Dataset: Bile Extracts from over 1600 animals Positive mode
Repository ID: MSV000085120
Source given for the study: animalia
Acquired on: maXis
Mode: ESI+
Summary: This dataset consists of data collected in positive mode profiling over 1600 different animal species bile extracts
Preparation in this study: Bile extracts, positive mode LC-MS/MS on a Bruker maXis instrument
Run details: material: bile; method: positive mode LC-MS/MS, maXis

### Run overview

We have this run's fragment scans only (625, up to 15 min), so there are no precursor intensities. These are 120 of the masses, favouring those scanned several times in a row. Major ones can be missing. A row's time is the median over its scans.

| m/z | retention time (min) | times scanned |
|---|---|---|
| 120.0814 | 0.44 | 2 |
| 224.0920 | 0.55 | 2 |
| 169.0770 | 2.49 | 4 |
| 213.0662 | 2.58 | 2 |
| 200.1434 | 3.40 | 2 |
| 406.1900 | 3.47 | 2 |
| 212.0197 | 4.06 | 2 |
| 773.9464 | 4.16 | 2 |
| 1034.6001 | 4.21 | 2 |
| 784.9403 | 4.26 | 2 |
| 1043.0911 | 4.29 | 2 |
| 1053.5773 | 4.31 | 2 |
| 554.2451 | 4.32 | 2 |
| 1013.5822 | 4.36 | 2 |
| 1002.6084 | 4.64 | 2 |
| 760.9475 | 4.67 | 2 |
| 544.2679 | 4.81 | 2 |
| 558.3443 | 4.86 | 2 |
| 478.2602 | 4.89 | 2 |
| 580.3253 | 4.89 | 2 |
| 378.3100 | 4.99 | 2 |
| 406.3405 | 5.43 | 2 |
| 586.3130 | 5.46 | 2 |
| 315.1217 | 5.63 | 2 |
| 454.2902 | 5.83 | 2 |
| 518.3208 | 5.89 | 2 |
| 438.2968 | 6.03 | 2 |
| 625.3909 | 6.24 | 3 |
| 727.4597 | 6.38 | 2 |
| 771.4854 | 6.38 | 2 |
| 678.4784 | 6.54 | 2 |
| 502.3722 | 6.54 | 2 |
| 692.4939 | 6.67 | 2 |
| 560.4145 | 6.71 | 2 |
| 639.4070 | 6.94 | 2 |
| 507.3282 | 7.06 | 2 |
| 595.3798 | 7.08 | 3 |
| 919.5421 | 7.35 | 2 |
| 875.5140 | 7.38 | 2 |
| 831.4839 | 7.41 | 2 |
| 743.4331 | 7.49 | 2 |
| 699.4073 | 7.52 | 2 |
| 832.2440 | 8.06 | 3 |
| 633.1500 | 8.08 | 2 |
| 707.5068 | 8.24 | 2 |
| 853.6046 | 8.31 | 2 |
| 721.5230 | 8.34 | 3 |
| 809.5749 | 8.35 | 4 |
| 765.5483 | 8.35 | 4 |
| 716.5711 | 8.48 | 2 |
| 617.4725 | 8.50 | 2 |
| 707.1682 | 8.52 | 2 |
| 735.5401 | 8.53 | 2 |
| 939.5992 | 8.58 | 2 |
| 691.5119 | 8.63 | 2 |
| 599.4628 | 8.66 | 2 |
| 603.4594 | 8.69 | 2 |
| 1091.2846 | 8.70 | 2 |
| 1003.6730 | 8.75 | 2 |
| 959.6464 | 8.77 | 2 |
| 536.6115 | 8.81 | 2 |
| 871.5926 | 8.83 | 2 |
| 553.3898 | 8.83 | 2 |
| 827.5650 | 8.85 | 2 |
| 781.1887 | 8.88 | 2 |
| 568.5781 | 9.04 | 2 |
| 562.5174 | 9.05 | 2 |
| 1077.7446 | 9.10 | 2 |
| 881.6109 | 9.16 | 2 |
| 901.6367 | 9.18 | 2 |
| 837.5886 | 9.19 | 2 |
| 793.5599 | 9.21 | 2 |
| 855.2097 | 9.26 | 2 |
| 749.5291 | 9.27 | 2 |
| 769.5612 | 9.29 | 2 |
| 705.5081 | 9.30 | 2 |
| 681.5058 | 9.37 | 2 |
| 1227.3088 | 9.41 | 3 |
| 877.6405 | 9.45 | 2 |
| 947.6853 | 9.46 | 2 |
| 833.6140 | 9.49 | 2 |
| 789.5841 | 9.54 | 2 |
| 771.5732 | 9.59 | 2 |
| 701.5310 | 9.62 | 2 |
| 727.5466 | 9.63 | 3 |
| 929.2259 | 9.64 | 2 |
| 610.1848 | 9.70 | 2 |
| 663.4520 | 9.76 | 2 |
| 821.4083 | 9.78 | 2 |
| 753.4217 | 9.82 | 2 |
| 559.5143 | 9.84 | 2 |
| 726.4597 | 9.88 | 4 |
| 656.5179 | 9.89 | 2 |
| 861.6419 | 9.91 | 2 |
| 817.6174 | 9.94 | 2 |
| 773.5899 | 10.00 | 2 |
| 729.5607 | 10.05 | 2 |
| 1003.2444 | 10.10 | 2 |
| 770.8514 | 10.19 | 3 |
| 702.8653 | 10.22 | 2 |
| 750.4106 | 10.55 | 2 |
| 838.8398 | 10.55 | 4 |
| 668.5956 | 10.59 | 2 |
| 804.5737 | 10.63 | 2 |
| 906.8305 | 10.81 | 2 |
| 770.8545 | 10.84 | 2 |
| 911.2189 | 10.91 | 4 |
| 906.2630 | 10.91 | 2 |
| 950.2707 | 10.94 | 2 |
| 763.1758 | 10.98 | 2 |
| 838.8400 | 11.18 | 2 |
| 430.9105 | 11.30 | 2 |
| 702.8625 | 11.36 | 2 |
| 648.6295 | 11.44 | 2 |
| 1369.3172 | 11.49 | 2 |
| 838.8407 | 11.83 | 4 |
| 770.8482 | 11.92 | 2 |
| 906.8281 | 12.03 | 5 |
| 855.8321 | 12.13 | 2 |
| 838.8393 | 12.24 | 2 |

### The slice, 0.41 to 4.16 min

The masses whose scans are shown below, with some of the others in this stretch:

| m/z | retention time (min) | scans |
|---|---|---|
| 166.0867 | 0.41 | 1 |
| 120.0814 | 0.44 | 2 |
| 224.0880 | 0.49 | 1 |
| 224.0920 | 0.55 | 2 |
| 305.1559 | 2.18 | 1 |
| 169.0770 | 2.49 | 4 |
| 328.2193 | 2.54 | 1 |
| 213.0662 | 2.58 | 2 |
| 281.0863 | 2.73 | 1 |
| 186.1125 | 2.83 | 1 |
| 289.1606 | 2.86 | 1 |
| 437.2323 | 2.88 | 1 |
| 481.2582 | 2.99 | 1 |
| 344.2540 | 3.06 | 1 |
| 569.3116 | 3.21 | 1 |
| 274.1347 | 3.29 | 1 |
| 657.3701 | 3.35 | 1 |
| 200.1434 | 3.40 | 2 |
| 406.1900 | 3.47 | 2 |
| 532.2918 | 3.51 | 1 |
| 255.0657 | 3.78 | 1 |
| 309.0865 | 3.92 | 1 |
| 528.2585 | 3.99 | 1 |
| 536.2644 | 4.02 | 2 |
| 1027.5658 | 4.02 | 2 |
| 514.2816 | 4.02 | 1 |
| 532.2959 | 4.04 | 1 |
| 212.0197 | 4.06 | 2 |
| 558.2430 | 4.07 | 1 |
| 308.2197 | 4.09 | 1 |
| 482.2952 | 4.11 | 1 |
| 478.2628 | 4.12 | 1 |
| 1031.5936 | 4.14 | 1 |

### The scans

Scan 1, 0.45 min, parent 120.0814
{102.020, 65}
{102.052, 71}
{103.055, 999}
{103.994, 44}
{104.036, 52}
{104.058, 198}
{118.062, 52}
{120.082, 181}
Tentative composition C8H10N+. A better scan would help confirm this. Estimated probability 0.90.

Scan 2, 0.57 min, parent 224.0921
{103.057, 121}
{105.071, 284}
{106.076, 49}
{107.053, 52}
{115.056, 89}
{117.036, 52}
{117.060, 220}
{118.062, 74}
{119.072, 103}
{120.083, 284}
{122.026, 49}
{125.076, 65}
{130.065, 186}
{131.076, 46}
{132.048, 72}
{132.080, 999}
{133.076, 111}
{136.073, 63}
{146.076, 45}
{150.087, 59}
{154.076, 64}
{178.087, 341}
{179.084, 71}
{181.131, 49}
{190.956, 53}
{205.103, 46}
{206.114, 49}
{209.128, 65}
Ion C11H14NO4+, likely [M+H]+ of C11H13NO4; structure open. A better scan would help confirm this. Estimated probability 0.76.

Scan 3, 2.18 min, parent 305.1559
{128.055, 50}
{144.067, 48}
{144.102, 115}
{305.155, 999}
The ion is C12H26NaO7+. Another ion of the same compound would help confirm this.

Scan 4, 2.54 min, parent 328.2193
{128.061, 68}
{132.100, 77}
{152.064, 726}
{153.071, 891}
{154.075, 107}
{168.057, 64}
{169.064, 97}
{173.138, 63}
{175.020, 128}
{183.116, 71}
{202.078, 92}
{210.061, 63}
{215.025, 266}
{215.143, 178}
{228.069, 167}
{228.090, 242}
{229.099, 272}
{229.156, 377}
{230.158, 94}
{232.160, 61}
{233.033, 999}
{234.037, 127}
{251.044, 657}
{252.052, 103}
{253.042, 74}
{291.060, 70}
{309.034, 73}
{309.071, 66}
Tentative composition C16H30N3O4+. A better scan would help confirm this. Some main peaks are unassigned, so the spectrum may be mixed.

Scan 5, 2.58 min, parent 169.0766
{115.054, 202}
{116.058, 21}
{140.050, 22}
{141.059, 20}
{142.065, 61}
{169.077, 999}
Ion C11H9N2+, likely [M+H]+ of C11H8N2; structure open. Estimated probability 0.88.
Structure candidates for C11H8N2 [M+H]+, most likely first: 0.06 Norharman, c1ccc2c(c1)[nH]c1cnccc12 | 0.05 Carboline, c1ccc2c(c1)[nH]c1ncccc12 | 0.89 other

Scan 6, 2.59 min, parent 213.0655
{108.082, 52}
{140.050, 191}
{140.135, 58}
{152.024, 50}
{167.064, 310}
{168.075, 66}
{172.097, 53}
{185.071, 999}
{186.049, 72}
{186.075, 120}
Ion C12H9N2O2+, likely [M+H]+ of C12H8N2O2; structure open. A better scan would help confirm this. Estimated probability 0.80.
Structure candidates for C12H8N2O2 [M+H]+, most likely first: 0.11 9H-beta-carboline-3-carboxylic acid, O=C(O)c1cc2c3ccccc3nc-2c[nH]1 | 0.04 9H-pyrido[3,4-b]indole-3-carboxylic acid, O=C(O)c1cc2c(cn1)[nH]c1ccccc12 | 0.85 other

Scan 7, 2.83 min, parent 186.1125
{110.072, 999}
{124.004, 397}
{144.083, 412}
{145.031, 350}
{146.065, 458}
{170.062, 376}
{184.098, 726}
Tentative composition C9H16NO3+. Another ion of the same compound would help confirm this.

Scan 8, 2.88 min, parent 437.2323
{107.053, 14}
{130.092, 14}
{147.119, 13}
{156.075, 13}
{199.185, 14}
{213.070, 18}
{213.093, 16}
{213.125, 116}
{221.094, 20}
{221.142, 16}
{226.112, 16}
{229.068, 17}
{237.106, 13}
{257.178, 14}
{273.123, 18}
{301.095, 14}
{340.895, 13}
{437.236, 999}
Tentative composition C18H38NaO10+. Another ion of the same compound would help confirm this. Estimated probability 0.76.

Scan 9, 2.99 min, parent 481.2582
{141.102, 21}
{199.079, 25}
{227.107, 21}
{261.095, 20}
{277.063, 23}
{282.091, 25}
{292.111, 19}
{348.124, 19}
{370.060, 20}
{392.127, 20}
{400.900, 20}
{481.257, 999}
The ion is C20H42NaO11+. Another ion of the same compound would help confirm this.

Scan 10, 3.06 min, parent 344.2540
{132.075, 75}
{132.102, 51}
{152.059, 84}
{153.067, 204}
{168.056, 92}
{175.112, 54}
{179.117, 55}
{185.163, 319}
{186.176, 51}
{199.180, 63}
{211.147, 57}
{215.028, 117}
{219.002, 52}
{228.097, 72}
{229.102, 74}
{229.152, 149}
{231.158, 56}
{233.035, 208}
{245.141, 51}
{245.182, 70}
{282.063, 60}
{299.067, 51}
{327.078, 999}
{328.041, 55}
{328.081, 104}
Tentative composition C17H34N3O4+. A better scan would help confirm this. Some main peaks are unassigned, so the spectrum may be mixed.

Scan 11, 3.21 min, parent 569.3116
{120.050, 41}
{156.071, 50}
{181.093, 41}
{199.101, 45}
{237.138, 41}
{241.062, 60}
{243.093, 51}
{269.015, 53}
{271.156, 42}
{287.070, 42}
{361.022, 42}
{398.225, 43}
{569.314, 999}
Tentative composition C24H50NaO13+. Another ion of the same compound would help confirm this.

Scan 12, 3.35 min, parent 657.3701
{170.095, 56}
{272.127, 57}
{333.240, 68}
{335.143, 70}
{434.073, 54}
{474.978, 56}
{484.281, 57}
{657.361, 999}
Tentative composition C28H58NaO15+. Another ion of the same compound would help confirm this.

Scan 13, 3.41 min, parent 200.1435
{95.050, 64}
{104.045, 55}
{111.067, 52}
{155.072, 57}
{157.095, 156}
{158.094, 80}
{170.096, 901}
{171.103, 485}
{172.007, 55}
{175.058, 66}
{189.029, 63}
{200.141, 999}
Ion C14H18N+, likely [M+H]+ of C14H17N; structure open. A better scan would help confirm this. Estimated probability 0.83.

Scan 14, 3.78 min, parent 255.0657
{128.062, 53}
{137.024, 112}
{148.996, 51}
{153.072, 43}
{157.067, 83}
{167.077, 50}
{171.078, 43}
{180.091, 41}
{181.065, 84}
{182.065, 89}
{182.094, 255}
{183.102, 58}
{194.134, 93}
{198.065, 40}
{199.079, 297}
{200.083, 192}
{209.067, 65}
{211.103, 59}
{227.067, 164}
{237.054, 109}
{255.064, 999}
Peaks explained: 237.054 C15H9O3+, 181.065 C13H9O+, 171.078 C12H11O+, 137.024 C7H5O3+. The ion is C15H11O4+.

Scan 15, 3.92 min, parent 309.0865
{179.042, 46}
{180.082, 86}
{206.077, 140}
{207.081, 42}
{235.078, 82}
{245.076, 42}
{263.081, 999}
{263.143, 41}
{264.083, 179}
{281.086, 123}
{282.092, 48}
Tentative composition C17H13N2O4+. Estimated probability 0.58.
Structure candidates for C17H12N2O4 [M+H]+, most likely first: 0.39 Flazin, O=C(O)c1cc2c([nH]c3ccccc32)c(-c2ccc(CO)o2)n1 | 0.61 other

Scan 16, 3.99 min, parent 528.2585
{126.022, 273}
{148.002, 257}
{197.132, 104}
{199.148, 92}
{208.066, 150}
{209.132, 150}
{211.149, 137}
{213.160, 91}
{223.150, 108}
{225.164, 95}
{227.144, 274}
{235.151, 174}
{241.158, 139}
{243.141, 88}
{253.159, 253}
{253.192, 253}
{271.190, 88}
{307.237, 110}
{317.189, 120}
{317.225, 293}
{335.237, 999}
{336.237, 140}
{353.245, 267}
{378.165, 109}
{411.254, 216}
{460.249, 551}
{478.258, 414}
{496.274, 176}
Tentative composition C26H42NO8S+. A better scan would help confirm this. Estimated probability 0.71.

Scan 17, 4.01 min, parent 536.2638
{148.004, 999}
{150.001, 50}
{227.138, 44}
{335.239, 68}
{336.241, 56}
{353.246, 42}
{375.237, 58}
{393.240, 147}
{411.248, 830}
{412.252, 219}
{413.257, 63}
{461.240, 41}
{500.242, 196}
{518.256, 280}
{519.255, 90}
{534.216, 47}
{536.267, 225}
[M+Na]+ of C26H43NO7S; a weak lead is CC(CCC(=O)NCCS(=O)(=O)O)C1CCC2C3C(O)CC4CC(O)CCC4(C)C3CC(=O)C12C or something close to it. Estimated probability 0.61. Class: Steroids and steroid derivatives.

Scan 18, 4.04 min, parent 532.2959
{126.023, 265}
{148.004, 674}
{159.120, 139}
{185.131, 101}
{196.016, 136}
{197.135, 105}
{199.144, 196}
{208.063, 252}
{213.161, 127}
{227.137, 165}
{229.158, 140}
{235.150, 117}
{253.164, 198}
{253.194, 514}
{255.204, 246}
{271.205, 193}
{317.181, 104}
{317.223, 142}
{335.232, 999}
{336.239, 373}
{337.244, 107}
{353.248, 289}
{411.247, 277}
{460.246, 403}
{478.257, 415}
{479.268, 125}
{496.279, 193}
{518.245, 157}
Tentative composition C26H46NO8S+. Estimated probability 0.57.

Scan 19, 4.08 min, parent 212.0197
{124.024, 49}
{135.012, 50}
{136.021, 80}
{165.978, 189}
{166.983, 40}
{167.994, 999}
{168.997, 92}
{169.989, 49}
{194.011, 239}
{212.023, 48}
[M+H]+ of C9H9NOS2, probably 2-(1,3-benzothiazol-2-ylsulfanyl)ethanol, OCCSc1nc2ccccc2s1. Estimated probability 0.72. Class: Benzothiazoles.
Structure candidates for C9H9NOS2 [M+H]+, most likely first: 0.72 2-(1,3-benzothiazol-2-ylsulfanyl)ethanol, OCCSc1nc2ccccc2s1 | 0.03 1-(1,3-benzothiazol-2-ylsulfanyl)ethanol, CC(O)Sc1nc2ccccc2s1 | 0.03 2-(2,1-benzothiazol-3-ylsulfanyl)ethanol, OCCSc1snc2ccccc12 | 0.22 other

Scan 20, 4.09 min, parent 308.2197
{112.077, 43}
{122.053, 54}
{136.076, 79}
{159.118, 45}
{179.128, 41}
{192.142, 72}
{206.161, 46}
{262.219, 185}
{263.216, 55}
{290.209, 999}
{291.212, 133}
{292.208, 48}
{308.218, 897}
Ion C18H30NO3+, likely [M+H]+ of C18H29NO3; structure open. A better scan would help confirm this. Estimated probability 0.91.

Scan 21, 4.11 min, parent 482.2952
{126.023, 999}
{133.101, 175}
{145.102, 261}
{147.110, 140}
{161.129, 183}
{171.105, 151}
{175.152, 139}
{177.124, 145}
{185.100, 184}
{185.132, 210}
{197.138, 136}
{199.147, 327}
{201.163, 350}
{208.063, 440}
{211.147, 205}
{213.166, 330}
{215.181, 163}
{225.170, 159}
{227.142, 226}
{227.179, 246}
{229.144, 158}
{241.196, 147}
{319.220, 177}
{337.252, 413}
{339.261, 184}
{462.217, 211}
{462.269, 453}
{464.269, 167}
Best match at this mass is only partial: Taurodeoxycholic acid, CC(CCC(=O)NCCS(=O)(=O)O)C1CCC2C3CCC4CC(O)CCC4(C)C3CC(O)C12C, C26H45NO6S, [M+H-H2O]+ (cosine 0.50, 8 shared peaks). Ranked ion formulas (unconfirmed): C26H44NO5S+ 0.18.

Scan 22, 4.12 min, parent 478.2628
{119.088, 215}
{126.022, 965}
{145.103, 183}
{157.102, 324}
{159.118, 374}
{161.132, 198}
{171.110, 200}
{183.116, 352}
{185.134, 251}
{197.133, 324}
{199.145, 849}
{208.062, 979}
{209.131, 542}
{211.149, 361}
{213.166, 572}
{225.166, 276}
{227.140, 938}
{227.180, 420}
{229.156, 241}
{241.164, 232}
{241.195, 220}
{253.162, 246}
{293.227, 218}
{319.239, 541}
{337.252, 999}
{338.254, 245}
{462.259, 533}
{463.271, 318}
Assigned ions: 227.140 C16H19O+, 126.022 C2H8NO3S+. [M+H-2H2O]+ of C26H43NO7S; a weak lead is CC(CCC(=O)NCCS(=O)(=O)O)C1CCC2C3C(O)CC4CC(=O)CCC4(C)C3CC(O)C12C or something close to it. Estimated probability 0.57.

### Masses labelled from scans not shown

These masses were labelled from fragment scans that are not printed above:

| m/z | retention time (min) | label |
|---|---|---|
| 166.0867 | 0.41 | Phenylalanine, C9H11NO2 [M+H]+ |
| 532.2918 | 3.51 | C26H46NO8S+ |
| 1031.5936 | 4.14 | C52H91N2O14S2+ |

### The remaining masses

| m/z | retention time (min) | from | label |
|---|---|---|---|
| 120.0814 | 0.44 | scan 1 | tentatively C8H10N+ |
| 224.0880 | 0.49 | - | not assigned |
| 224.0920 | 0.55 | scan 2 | probably C11H13NO4 [M+H]+ |
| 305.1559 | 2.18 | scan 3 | probably C12H26NaO7+ |
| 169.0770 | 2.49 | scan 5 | probably C11H8N2 [M+H]+ |
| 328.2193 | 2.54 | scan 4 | tentatively C16H30N3O4+ (the spectrum may be mixed) |
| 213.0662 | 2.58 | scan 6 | probably C12H8N2O2 [M+H]+ |
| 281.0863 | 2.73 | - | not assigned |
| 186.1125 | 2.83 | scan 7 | tentatively C9H16NO3+ |
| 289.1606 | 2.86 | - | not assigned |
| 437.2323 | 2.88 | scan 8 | tentatively C18H38NaO10+ |
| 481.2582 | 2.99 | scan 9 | probably C20H42NaO11+ |
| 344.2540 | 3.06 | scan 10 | tentatively C17H34N3O4+ (the spectrum may be mixed) |
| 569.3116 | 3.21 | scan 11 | tentatively C24H50NaO13+ |
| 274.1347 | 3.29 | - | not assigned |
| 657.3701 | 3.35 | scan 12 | tentatively C28H58NaO15+ |
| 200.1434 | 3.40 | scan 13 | probably C14H17N [M+H]+ |
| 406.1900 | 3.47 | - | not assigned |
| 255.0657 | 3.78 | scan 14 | probably C15H11O4+ |
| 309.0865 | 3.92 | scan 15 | tentatively C17H13N2O4+ |
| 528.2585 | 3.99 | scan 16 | tentatively C26H42NO8S+ |
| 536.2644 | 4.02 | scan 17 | tentatively CC(CCC(=O)NCCS(=O)(=O)O)C1CCC2C3C(O)CC4CC(O)CCC4(C)C3CC(=O)C12C or an isomer, C26H43NO7S [M+Na]+ |
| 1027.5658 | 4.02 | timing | probably [2M+H]+ of the molecule that gives 536.2644 (C26H43NO7S) |
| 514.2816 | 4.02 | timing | probably [M+H]+ of the molecule that gives 536.2644 (C26H43NO7S) |
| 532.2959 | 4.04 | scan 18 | tentatively C26H46NO8S+ |
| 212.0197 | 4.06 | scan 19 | likely 2-(1,3-benzothiazol-2-ylsulfanyl)ethanol, C9H9NOS2 [M+H]+, usually a lab contaminant |
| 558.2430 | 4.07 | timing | probably [M+2Na-H]+ of the molecule that gives 536.2644 (C26H43NO7S) |
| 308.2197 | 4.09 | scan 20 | probably C18H29NO3 [M+H]+ |
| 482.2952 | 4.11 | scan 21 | not assigned |
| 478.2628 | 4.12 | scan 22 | tentatively CC(CCC(=O)NCCS(=O)(=O)O)C1CCC2C3C(O)CC4CC(=O)CCC4(C)C3CC(O)C12C or an isomer, C26H43NO7S [M+H-2H2O]+ |

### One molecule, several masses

- At 4.02 min, 4 masses probably come from one molecule, tentatively CC(CCC(=O)NCCS(=O)(=O)O)C1CCC2C3C(O)CC4CC(O)CCC4(C)C3CC(=O)C12C or an isomer (C26H43NO7S): 536.2644 [M+Na]+, 514.2816 [M+H]+, 558.2430 [M+2Na-H]+ and 1027.5658 [2M+H]+.